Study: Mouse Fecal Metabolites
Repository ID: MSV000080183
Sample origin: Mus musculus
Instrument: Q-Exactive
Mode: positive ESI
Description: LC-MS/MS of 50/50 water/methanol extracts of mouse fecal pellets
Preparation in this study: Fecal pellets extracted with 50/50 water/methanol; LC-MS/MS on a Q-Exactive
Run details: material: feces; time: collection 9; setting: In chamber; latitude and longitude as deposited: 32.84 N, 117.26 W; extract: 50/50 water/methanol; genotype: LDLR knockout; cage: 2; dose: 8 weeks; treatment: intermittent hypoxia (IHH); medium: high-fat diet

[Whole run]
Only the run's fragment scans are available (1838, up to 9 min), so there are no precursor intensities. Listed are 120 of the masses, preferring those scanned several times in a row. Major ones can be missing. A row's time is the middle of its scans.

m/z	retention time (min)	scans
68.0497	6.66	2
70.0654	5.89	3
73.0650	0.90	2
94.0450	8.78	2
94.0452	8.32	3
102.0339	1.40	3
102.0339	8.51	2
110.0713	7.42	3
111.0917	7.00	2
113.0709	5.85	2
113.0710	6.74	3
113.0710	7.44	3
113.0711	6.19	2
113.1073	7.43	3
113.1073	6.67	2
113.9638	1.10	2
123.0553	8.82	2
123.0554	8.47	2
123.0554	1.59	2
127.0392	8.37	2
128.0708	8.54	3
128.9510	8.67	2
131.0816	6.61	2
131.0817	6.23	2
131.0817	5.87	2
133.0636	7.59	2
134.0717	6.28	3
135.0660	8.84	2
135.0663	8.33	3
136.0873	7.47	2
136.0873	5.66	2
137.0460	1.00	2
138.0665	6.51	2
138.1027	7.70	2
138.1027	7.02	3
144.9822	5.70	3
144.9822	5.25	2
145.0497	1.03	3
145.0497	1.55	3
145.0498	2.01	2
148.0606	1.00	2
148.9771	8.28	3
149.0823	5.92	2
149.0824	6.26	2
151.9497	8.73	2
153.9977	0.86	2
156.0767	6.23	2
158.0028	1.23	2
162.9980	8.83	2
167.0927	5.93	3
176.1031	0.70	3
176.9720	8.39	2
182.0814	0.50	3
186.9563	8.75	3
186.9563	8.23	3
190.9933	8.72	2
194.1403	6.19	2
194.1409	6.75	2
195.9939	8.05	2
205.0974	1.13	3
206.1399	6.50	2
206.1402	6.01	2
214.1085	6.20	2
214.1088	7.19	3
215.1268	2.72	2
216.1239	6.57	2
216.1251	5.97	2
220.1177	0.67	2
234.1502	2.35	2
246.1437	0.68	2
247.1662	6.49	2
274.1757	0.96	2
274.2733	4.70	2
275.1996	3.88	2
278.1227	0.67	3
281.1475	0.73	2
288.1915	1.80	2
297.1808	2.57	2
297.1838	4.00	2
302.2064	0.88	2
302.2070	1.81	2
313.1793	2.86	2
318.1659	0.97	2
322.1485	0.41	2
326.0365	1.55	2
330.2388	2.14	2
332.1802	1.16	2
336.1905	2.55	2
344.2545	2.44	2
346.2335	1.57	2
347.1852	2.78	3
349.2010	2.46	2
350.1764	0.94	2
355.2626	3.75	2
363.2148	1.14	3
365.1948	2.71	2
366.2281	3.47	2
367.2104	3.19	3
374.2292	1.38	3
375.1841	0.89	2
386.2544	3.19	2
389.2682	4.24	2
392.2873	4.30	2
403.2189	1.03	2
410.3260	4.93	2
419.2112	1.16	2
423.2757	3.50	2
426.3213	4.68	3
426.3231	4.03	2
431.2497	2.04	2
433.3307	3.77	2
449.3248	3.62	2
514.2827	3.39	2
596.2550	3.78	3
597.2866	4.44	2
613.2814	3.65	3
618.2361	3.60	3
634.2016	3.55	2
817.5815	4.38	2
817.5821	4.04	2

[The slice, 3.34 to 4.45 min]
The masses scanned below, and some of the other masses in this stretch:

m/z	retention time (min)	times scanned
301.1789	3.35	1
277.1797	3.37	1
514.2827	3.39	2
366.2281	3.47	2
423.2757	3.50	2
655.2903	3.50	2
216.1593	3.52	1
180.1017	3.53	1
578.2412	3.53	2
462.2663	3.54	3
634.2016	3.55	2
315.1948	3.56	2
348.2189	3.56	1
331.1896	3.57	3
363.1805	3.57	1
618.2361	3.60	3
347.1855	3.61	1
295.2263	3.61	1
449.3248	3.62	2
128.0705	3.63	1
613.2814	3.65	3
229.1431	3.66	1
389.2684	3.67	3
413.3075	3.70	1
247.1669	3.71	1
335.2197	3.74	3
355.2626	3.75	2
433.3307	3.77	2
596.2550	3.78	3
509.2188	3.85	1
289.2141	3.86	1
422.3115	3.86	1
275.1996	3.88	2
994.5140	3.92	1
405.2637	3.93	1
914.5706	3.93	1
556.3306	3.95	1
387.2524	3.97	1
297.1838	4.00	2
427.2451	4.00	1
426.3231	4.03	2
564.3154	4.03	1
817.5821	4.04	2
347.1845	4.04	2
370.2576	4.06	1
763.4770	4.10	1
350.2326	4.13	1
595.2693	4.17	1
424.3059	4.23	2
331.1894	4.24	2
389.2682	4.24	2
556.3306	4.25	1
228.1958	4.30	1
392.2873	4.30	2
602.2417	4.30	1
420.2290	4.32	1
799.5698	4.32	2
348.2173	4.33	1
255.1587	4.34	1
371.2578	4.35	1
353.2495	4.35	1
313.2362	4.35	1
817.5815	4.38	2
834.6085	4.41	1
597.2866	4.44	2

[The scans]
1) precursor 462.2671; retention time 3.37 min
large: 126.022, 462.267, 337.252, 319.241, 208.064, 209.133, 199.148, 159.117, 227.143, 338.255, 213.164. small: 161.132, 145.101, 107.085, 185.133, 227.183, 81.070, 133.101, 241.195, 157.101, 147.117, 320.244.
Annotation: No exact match. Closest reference: Taurodeoxycholic acid, CC(CCC(=O)NCCS(=O)(=O)O)C1CCC2C3CCC4CC(O)CCC4(C)C3CC(O)C12C ([M+H-2H2O]+ 464.2829), shifted by -2.0157 (-H2). (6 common, 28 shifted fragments) Ion formula C26H40NO4S+. The formula is firmer than the structure.
Peak formulas, by exact mass:
  462.267 = precursor
  337.252 = C24H33O+
  319.241 = C24H31+
  241.195 = C18H25+
  227.183 = C14H27S+
  227.143 = C16H19O+
  213.164 = C16H21+
  209.133 = C16H17+
  208.064 = C7H14NO4S+
  199.148 = C15H19+
  185.133 = C14H17+
  161.132 = C12H17+
  159.117 = C12H15+
  157.101 = C12H13+
  147.117 = C11H15+
  145.101 = C11H13+
  133.101 = C10H13+
  126.022 = C2H8NO3S+
  107.085 = C8H11+

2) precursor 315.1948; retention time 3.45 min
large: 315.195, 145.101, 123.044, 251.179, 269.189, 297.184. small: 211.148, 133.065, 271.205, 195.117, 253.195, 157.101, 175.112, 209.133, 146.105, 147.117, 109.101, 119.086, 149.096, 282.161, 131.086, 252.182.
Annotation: Ion formula C20H27O3+; adduct and structure open. Estimated probability 1.00.
Peak formulas, by exact mass:
  315.195 = precursor
  297.184 = C20H25O2+ (loss of H2O)
  282.161 = C19H22O2+•
  271.205 = C19H27O+ (loss of CO2)
  269.189 = C19H25O+ (loss of CH2O2)
  253.195 = C19H25+ (loss of CH2O3)
  251.179 = C19H23+ (loss of CH2O2 + H2O)
  211.148 = C16H19+
  209.133 = C16H17+
  195.117 = C15H15+
  175.112 = C12H15O+
  157.101 = C12H13+
  149.096 = C10H13O+
  147.117 = C11H15+
  145.101 = C11H13+
  133.065 = C9H9O+
  131.086 = C10H11+
  123.044 = C7H7O2+
  119.086 = C9H11+
  109.101 = C8H13+

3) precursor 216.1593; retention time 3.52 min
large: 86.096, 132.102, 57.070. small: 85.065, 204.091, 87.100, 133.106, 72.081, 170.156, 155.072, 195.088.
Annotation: Likely formula C11H21NO3 ([M+H]+, ion C11H22NO3+). Estimated probability 0.97.
Chance of each structure for C11H21NO3 [M+H]+:
  4-methyl-2-(3-methylbutanoylamino)pentanoic acid, CC(C)CC(=O)NC(CC(C)C)C(=O)O (in silico): 0.05
  4-methyl-2-(2-methylbutanoylamino)pentanoic acid, CCC(C)C(=O)NC(CC(C)C)C(=O)O: 0.05
  not listed: 0.90
Peak formulas, by exact mass:
  132.102 = C6H14NO2+ (loss of C5H8O)
  86.096 = C5H12N+
  85.065 = C5H9O+
  72.081 = C4H10N+
  57.070 = C4H9+

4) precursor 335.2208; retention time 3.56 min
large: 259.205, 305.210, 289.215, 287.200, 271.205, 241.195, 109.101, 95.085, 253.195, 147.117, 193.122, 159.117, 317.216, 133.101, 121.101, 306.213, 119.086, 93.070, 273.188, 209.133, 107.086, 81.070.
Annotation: Ion formula C20H31O4+; adduct and structure open. Estimated probability 1.00.
Peak formulas, by exact mass:
  305.210 = C19H29O3+ (loss of CH2O)
  289.215 = C19H29O2+ (loss of CH2O2)
  287.200 = C19H27O2+ (loss of CH4O2)
  271.205 = C19H27O+ (loss of CH2O2 + H2O)
  259.205 = C18H27O+ (loss of C2H4O3)
  253.195 = C19H25+
  241.195 = C18H25+ (loss of C2H6O4)
  193.122 = C12H17O2+
  159.117 = C12H15+
  147.117 = C11H15+
  133.101 = C10H13+
  121.101 = C9H13+
  119.086 = C9H11+
  109.101 = C8H13+
  107.086 = C8H11+
  95.085 = C7H11+
  93.070 = C7H9+
  81.070 = C6H9+

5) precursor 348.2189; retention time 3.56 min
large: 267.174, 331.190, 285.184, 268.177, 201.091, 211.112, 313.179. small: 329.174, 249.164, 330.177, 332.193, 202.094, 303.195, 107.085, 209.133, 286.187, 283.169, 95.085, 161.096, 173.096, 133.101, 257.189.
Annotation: Likely formula C20H26O4 ([M+NH4]+, ion C20H30NO4+). Estimated probability 0.97.
Chance of each structure for C20H26O4 [M+NH4]+:
  15-Hydroxy-7-oxodehydroabietic acid, CC(C)(O)c1ccc2c(c1)C(=O)CC1C(C)(C(=O)O)CCCC21C: 0.12
  C=C1C(=O)C23CCC4C(C)(C(=O)O)CCCC4(C)C2=CCC1(O)C3: 0.05
  C=C1C(=O)C23CCC4C5(C)CCCC4(OC5=O)C2(C)CCC1(O)C3: 0.04
  not listed: 0.79
Peak formulas, by exact mass:
  331.190 = C20H27O4+ (loss of NH3)
  313.179 = C20H25O3+ (loss of H2O + NH3)
  303.195 = C19H27O3+ (loss of CH3NO)
  285.184 = C19H25O2+ (loss of CH5NO2)
  283.169 = C19H23O2+
  267.174 = C19H23O+
  257.189 = C18H25O+ (loss of C2H5NO3)
  249.164 = C19H21+
  201.091 = C13H13O2+
  173.096 = C12H13O+
  161.096 = C11H13O+
  133.101 = C10H13+
  107.085 = C8H11+
  95.085 = C7H11+

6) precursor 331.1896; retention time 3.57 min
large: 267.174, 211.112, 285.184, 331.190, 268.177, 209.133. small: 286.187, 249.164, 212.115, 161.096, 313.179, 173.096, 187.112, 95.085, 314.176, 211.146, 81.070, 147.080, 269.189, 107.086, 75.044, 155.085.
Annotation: Ion formula C20H27O4+; adduct and structure open. Estimated probability 1.00. Likely class: Prenol lipids.
Peak formulas, by exact mass:
  331.190 = precursor
  313.179 = C20H25O3+ (loss of H2O)
  285.184 = C19H25O2+ (loss of CH2O2)
  269.189 = C19H25O+ (loss of CH2O3)
  267.174 = C19H23O+ (loss of CH2O2 + H2O)
  249.164 = C19H21+
  211.112 = C15H15O+
  209.133 = C16H17+
  187.112 = C13H15O+
  173.096 = C12H13O+
  161.096 = C11H13O+
  155.085 = C12H11+
  147.080 = C10H11O+
  107.086 = C8H11+
  95.085 = C7H11+
  81.070 = C6H9+
  75.044 = C3H7O2+

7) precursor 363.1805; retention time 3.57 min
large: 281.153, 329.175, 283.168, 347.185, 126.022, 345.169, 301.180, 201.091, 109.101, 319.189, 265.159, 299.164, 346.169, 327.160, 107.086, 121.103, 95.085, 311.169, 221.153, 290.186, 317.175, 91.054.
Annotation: Likely formula C20H26O6 ([M+H]+, ion C20H27O6+). Estimated probability 0.86.
Peak formulas, by exact mass:
  345.169 = C20H25O5+ (loss of H2O)
  327.160 = C20H23O4+ (loss of 2 H2O)
  319.189 = C19H27O4+ (loss of CO2)
  317.175 = C19H25O4+ (loss of CH2O2)
  301.180 = C19H25O3+ (loss of CH2O3)
  299.164 = C19H23O3+ (loss of CH2O2 + H2O)
  283.168 = C19H23O2+ (loss of CH4O4)
  281.153 = C19H21O2+
  265.159 = C19H21O+
  221.153 = C14H21O2+
  201.091 = C13H13O2+
  109.101 = C8H13+
  107.086 = C8H11+
  95.085 = C7H11+
  91.054 = C7H7+

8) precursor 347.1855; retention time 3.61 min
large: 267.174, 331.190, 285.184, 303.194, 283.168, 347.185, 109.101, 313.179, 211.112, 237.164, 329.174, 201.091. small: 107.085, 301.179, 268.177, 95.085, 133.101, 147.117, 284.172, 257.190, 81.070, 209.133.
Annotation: Ion formula C20H27O5+; adduct and structure open. Estimated probability 1.00.
Peak formulas, by exact mass:
  347.185 = precursor
  329.174 = C20H25O4+ (loss of H2O)
  303.194 = C19H27O3+ (loss of CO2)
  301.179 = C19H25O3+ (loss of CH2O2)
  285.184 = C19H25O2+ (loss of CH2O3)
  283.168 = C19H23O2+ (loss of CH2O2 + H2O)
  267.174 = C19H23O+ (loss of CH4O4)
  257.190 = C18H25O+ (loss of C2H2O4)
  237.164 = C18H21+
  211.112 = C15H15O+
  209.133 = C16H17+
  201.091 = C13H13O2+
  147.117 = C11H15+
  133.101 = C10H13+
  109.101 = C8H13+
  107.085 = C8H11+
  95.085 = C7H11+
  81.070 = C6H9+

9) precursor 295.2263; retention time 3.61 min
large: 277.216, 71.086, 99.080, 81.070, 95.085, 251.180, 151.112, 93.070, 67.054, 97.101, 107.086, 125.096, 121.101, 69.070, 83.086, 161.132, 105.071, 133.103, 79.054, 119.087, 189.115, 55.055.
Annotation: Ion formula C18H31O3+; adduct and structure open. Estimated probability 1.00.
Peak formulas, by exact mass:
  277.216 = C18H29O2+ (loss of H2O)
  161.132 = C12H17+
  151.112 = C10H15O+
  125.096 = C8H13O+
  121.101 = C9H13+
  107.086 = C8H11+
  99.080 = C6H11O+
  97.101 = C7H13+
  95.085 = C7H11+
  93.070 = C7H9+
  83.086 = C6H11+
  81.070 = C6H9+
  79.054 = C6H7+
  71.086 = C5H11+
  69.070 = C5H9+
  67.054 = C5H7+
  55.055 = C4H7+

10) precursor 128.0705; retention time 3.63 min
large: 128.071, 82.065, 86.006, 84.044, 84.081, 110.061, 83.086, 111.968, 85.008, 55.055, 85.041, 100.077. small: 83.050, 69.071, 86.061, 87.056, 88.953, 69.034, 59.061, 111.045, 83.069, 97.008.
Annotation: Ion formula C6H10NO2+; adduct and structure open. Estimated probability 0.95.
Peak formulas, by exact mass:
  128.071 = precursor
  111.045 = C6H7O2+ (loss of NH3)
  100.077 = C5H10NO+ (loss of CO)
  86.061 = C4H8NO+ (loss of C2H2O)
  84.081 = C5H10N+ (loss of CO2)
  84.044 = C4H6NO+ (loss of C2H4O)
  82.065 = C5H8N+ (loss of CH2O2)
  69.071 = C5H9+ (loss of CHNO2)
  69.034 = C4H5O+ (loss of C2H5NO)
  55.055 = C4H7+ (loss of C2H3NO2)

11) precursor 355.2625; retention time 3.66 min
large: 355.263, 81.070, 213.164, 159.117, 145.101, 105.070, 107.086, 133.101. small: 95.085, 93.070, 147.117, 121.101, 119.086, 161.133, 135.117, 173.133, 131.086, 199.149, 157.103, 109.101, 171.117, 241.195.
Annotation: Ion formula C24H35O2+; adduct and structure open. Estimated probability 1.00.
Peak formulas, by exact mass:
  355.263 = precursor
  241.195 = C18H25+
  213.164 = C16H21+
  199.149 = C15H19+
  173.133 = C13H17+
  171.117 = C13H15+
  161.133 = C12H17+
  159.117 = C12H15+
  147.117 = C11H15+
  145.101 = C11H13+
  135.117 = C10H15+
  133.101 = C10H13+
  131.086 = C10H11+
  121.101 = C9H13+
  119.086 = C9H11+
  109.101 = C8H13+
  107.086 = C8H11+
  105.070 = C8H9+
  95.085 = C7H11+
  93.070 = C7H9+
  81.070 = C6H9+

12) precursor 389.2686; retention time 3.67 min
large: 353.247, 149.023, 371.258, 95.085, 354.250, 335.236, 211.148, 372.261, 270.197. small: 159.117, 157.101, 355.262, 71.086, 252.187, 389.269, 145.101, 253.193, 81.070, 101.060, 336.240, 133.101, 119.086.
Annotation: Ion formula C24H37O4+; adduct and structure open. Estimated probability 1.00.
Peak formulas, by exact mass:
  389.269 = precursor
  371.258 = C24H35O3+ (loss of H2O)
  353.247 = C24H33O2+ (loss of 2 H2O)
  335.236 = C24H31O+ (loss of 3 H2O)
  270.197 = C19H26O+•
  252.187 = C19H24+•
  211.148 = C16H19+
  159.117 = C12H15+
  157.101 = C12H13+
  149.023 = C8H5O3+
  145.101 = C11H13+
  133.101 = C10H13+
  119.086 = C9H11+
  101.060 = C5H9O2+
  95.085 = C7H11+
  81.070 = C6H9+
  71.086 = C5H11+

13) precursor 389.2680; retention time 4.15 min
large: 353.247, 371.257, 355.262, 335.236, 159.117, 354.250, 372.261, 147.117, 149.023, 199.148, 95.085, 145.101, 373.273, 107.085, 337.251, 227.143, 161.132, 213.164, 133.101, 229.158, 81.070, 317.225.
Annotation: Ion formula C24H37O4+; adduct and structure open. Possibly formed in the source. Estimated probability 1.00.
Peak formulas, by exact mass:
  371.257 = C24H35O3+ (loss of H2O)
  353.247 = C24H33O2+ (loss of 2 H2O)
  335.236 = C24H31O+ (loss of 3 H2O)
  317.225 = C24H29+
  229.158 = C16H21O+
  227.143 = C16H19O+
  213.164 = C16H21+
  199.148 = C15H19+
  161.132 = C12H17+
  159.117 = C12H15+
  149.023 = C8H5O3+
  147.117 = C11H15+
  145.101 = C11H13+
  133.101 = C10H13+
  107.085 = C8H11+
  95.085 = C7H11+
  81.070 = C6H9+

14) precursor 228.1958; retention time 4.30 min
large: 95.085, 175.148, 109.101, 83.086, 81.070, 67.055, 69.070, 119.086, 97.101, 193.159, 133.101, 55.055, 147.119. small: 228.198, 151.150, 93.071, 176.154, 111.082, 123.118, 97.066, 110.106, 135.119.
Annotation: Ion formula C13H26NO2+; adduct and structure open. Estimated probability 1.00.
Peak formulas, by exact mass:
  228.198 = precursor
  193.159 = C13H21O+ (loss of H2O + NH3)
  175.148 = C13H19+ (loss of 2 H2O + NH3)
  133.101 = C10H13+
  119.086 = C9H11+
  109.101 = C8H13+
  97.101 = C7H13+
  97.066 = C6H9O+
  95.085 = C7H11+
  93.071 = C7H9+
  83.086 = C6H11+
  81.070 = C6H9+
  69.070 = C5H9+
  67.055 = C5H7+
  55.055 = C4H7+

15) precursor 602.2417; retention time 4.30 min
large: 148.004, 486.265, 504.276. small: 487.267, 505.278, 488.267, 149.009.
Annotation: [M+Na]+ of C26H45NO9S2: taurodeoxycholic acid 3-sulfate, CC(CCC(=O)NCCS(=O)(=O)O)C1CCC2C3CCC4CC(OS(=O)(=O)O)CCC4(C)C3CC(O)C12C, or an isomer much like it. Estimated probability 0.98. Likely class: Steroids and steroid derivatives.
Chance of each structure for C26H45NO9S2 [M+Na]+:
  taurodeoxycholic acid 3-sulfate, CC(CCC(=O)NCCS(=O)(=O)O)C1CCC2C3CCC4CC(OS(=O)(=O)O)CCC4(C)C3CC(O)C12C: 0.35
  Taurochenodeoxycholic acid 3-sulfate, CC(CCC(=O)NCCS(=O)(=O)O)C1CCC2C3C(O)CC4CC(OS(=O)(=O)O)CCC4(C)C3CCC12C: 0.08
  Taurochenodeoxycholic acid 7-sulfate, CC(CCC(=O)NCCS(=O)(=O)O)C1CCC2C3C(OS(=O)(=O)O)CC4CC(O)CCC4(C)C3CCC12C: 0.05
  not listed: 0.52
Peak formulas, by exact mass:
  504.276 = C26H43NNaO5S+ (loss of H2O4S)
  148.004 = C2H7NNaO3S+

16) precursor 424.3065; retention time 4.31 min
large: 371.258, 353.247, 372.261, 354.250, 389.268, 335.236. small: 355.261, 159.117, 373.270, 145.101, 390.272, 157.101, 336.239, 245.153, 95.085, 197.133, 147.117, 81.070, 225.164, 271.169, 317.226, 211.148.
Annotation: Likely 3-Dehydrocholic acid, CC(CCC(=O)O)C1CCC2C3C(O)CC4CC(=O)CCC4(C)C3CC(O)C12C or a close isomer (C24H38O5, [M+NH4]+). Estimated probability 0.85.
Chance of each structure for C24H38O5 [M+NH4]+:
  3-Dehydrocholic acid, CC(CCC(=O)O)C1CCC2C3C(O)CC4CC(=O)CCC4(C)C3CC(O)C12C: 0.38
  not listed: 0.62
Peak formulas, by exact mass:
  389.268 = C24H37O4+ (loss of H2O + NH3)
  371.258 = C24H35O3+ (loss of 2 H2O + NH3)
  353.247 = C24H33O2+
  335.236 = C24H31O+
  225.164 = C17H21+
  211.148 = C16H19+
  197.133 = C15H17+
  159.117 = C12H15+
  157.101 = C12H13+
  147.117 = C11H15+
  145.101 = C11H13+
  95.085 = C7H11+
  81.070 = C6H9+

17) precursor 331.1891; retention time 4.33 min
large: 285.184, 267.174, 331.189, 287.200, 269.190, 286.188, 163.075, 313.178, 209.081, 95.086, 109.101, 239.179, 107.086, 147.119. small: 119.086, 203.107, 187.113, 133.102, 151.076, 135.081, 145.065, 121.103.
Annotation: Ion formula C20H27O4+; adduct and structure open. Estimated probability 1.00.
Peak formulas, by exact mass:
  331.189 = precursor
  287.200 = C19H27O2+ (loss of CO2)
  285.184 = C19H25O2+ (loss of CH2O2)
  269.190 = C19H25O+ (loss of CH2O3)
  267.174 = C19H23O+ (loss of CH2O2 + H2O)
  239.179 = C18H23+ (loss of C2H4O4)
  209.081 = C11H13O4+
  203.107 = C13H15O2+
  187.113 = C13H15O+
  163.075 = C10H11O2+
  151.076 = C9H11O2+
  145.065 = C10H9O+
  135.081 = C9H11O+
  133.102 = C10H13+
  119.086 = C9H11+
  109.101 = C8H13+
  107.086 = C8H11+
  95.086 = C7H11+

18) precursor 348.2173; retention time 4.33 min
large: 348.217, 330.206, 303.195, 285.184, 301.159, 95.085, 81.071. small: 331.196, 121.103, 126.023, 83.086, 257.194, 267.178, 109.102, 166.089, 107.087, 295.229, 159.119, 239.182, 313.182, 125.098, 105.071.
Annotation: Ion formula C20H30NO4+; adduct and structure open. Another ion of the same compound would help confirm this. Estimated probability 0.91.
Peak formulas, by exact mass:
  348.217 = precursor
  330.206 = C20H28NO3+ (loss of H2O)
  303.195 = C19H27O3+ (loss of CH3NO)
  285.184 = C19H25O2+ (loss of CH5NO2)
  105.071 = C8H9+
  95.085 = C7H11+
  83.086 = C6H11+
  81.071 = C6H9+

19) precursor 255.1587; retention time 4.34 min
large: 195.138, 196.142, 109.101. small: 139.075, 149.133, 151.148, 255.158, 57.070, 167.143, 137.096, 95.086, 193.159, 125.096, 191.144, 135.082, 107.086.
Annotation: Likely formula C14H22O4 ([M+H]+, ion C14H23O4+). Estimated probability 0.90.
Peak formulas, by exact mass:
  255.158 = precursor
  195.138 = C12H19O2+ (loss of C2H4O2)
  193.159 = C13H21O+ (loss of CH2O3)
  191.144 = C13H19O+ (loss of CH2O2 + H2O)
  167.143 = C11H19O+ (loss of C3H4O3)
  151.148 = C11H19+
  149.133 = C11H17+
  139.075 = C8H11O2+
  137.096 = C9H13O+
  125.096 = C8H13O+
  109.101 = C8H13+
  95.086 = C7H11+
  57.070 = C4H9+

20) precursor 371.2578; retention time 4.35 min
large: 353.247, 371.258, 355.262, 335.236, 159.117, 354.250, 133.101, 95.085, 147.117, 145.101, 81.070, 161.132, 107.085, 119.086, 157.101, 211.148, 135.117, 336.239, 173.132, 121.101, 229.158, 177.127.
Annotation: Ion formula C24H35O3+; adduct and structure open. Possibly formed in the source. Estimated probability 1.00.
Peak formulas, by exact mass:
  371.258 = precursor
  353.247 = C24H33O2+ (loss of H2O)
  335.236 = C24H31O+ (loss of 2 H2O)
  229.158 = C16H21O+
  211.148 = C16H19+
  177.127 = C12H17O+
  173.132 = C13H17+
  161.132 = C12H17+
  159.117 = C12H15+
  157.101 = C12H13+
  147.117 = C11H15+
  145.101 = C11H13+
  135.117 = C10H15+
  133.101 = C10H13+
  121.101 = C9H13+
  119.086 = C9H11+
  107.085 = C8H11+
  95.085 = C7H11+
  81.070 = C6H9+

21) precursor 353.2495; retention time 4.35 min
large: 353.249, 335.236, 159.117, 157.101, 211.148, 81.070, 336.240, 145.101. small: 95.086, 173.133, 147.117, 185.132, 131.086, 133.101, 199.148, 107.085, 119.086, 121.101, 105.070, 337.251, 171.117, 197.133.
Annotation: Ion formula C24H33O2+; adduct and structure open. Estimated probability 0.99. Likely class: Steroids and steroid derivatives. Possibly formed in the source.
Peak formulas, by exact mass:
  353.249 = precursor
  335.236 = C24H31O+ (loss of H2O)
  211.148 = C16H19+
  199.148 = C15H19+
  197.133 = C15H17+
  185.132 = C14H17+
  173.133 = C13H17+
  171.117 = C13H15+
  159.117 = C12H15+
  157.101 = C12H13+
  147.117 = C11H15+
  145.101 = C11H13+
  133.101 = C10H13+
  131.086 = C10H11+
  121.101 = C9H13+
  119.086 = C9H11+
  107.085 = C8H11+
  105.070 = C8H9+
  95.086 = C7H11+
  81.070 = C6H9+

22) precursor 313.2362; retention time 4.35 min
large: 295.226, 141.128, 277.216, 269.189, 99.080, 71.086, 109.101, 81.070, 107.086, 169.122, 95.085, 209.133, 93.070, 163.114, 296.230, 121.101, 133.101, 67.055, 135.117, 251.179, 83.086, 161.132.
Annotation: Ion formula C18H33O4+; adduct and structure open. Estimated probability 1.00.
Peak formulas, by exact mass:
  295.226 = C18H31O3+ (loss of H2O)
  277.216 = C18H29O2+ (loss of 2 H2O)
  169.122 = C10H17O2+
  161.132 = C12H17+
  141.128 = C9H17O+
  135.117 = C10H15+
  133.101 = C10H13+
  121.101 = C9H13+
  109.101 = C8H13+
  107.086 = C8H11+
  99.080 = C6H11O+
  95.085 = C7H11+
  93.070 = C7H9+
  83.086 = C6H11+
  81.070 = C6H9+
  71.086 = C5H11+
  67.055 = C5H7+

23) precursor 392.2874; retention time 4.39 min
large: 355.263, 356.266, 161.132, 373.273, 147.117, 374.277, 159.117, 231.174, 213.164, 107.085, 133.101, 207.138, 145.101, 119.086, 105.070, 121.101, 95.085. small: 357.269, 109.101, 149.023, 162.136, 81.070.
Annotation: Likely formula C24H38O4 ([M+H]+, ion C24H39O4+). The selected precursor is its M+1 isotope peak. Estimated probability 0.76.

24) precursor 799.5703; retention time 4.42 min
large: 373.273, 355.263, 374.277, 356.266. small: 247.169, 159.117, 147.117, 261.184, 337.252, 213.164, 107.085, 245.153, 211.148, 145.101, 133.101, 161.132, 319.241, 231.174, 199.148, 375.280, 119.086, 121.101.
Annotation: Best ion formula, uncertain: C48H79O9+. Another ion of the same compound would help confirm this. Estimated probability 0.87.
Peak formulas, by exact mass:
  373.273 = C24H37O3+
  355.263 = C24H35O2+
  337.252 = C24H33O+
  261.184 = C17H25O2+
  247.169 = C16H23O2+
  245.153 = C16H21O2+
  213.164 = C16H21+
  211.148 = C16H19+
  161.132 = C12H17+
  159.117 = C12H15+
  147.117 = C11H15+
  145.101 = C11H13+
  133.101 = C10H13+
  107.085 = C8H11+

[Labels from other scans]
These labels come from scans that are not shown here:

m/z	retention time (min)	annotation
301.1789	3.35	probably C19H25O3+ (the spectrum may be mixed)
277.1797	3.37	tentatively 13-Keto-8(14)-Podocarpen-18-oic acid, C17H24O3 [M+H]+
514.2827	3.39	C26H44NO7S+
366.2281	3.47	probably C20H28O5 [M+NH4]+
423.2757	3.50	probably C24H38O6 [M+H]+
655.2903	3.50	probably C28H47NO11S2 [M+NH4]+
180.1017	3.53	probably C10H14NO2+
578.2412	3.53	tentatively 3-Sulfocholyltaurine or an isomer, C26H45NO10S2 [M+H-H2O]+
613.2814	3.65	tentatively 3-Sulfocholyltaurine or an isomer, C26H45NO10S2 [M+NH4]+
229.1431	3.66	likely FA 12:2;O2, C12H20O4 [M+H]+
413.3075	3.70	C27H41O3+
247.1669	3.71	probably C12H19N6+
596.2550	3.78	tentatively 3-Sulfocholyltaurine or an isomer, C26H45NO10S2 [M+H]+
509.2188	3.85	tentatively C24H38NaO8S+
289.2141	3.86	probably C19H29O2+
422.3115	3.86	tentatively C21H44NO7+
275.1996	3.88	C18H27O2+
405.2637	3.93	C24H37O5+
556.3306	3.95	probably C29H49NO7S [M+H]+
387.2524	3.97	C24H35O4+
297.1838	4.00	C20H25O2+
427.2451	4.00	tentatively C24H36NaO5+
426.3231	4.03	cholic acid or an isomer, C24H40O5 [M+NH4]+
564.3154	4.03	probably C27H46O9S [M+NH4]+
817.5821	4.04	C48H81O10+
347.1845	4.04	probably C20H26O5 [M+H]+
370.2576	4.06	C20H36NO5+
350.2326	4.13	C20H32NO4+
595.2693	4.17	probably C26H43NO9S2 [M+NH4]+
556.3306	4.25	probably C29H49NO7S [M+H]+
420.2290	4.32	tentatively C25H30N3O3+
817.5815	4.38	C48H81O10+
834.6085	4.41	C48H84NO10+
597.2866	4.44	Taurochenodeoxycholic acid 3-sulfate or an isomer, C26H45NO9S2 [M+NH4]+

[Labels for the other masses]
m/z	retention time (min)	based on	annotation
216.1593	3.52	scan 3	probably C11H21NO3 [M+H]+
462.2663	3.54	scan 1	C26H40NO4S+
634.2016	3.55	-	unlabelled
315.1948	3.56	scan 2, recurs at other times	C20H27O3+ (perhaps background, or a peak's tail)
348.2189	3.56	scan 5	probably C20H26O4 [M+NH4]+
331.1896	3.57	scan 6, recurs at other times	C20H27O4+ (perhaps background, or a peak's tail)
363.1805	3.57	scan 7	probably C20H26O6 [M+H]+
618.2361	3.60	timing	probably [M+Na]+ of the molecule that gives 613.2814 (tentatively 3-Sulfocholyltaurine or an isomer)
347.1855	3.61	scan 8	C20H27O5+
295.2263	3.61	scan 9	C18H31O3+
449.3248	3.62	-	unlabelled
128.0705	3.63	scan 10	C6H10NO2+
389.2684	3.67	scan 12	C24H37O4+
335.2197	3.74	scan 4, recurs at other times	C20H31O4+ (perhaps background, or a peak's tail)
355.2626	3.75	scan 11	C24H35O2+
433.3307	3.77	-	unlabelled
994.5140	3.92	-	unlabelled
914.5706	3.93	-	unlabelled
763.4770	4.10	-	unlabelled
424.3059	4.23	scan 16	likely 3-Dehydrocholic acid or an isomer, C24H38O5 [M+NH4]+
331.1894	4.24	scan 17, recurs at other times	C20H27O4+ (perhaps background, or a peak's tail)
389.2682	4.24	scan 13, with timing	probably [M+H-H2O]+ of the molecule that gives 424.3059 (likely 3-Dehydrocholic acid or an isomer)
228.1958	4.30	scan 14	C13H26NO2+
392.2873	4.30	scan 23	perhaps an isotope peak of C24H39O4+
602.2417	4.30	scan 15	taurodeoxycholic acid 3-sulfate or an isomer, C26H45NO9S2 [M+Na]+
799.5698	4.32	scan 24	tentatively C48H79O9+
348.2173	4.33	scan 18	probably C20H30NO4+
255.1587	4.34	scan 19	probably C14H22O4 [M+H]+
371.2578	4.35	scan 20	C24H35O3+
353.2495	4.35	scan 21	C24H33O2+
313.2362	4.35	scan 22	C18H33O4+

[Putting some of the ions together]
- At 3.65 min, 2 masses probably come from one molecule, tentatively 3-Sulfocholyltaurine or an isomer (C26H45NO10S2): 613.2814 [M+NH4]+ and 618.2361 [M+Na]+.
- At 4.23 min, 2 masses probably come from one molecule, likely 3-Dehydrocholic acid or an isomer (C24H38O5): 424.3059 [M+NH4]+ and 389.2682 [M+H-H2O]+.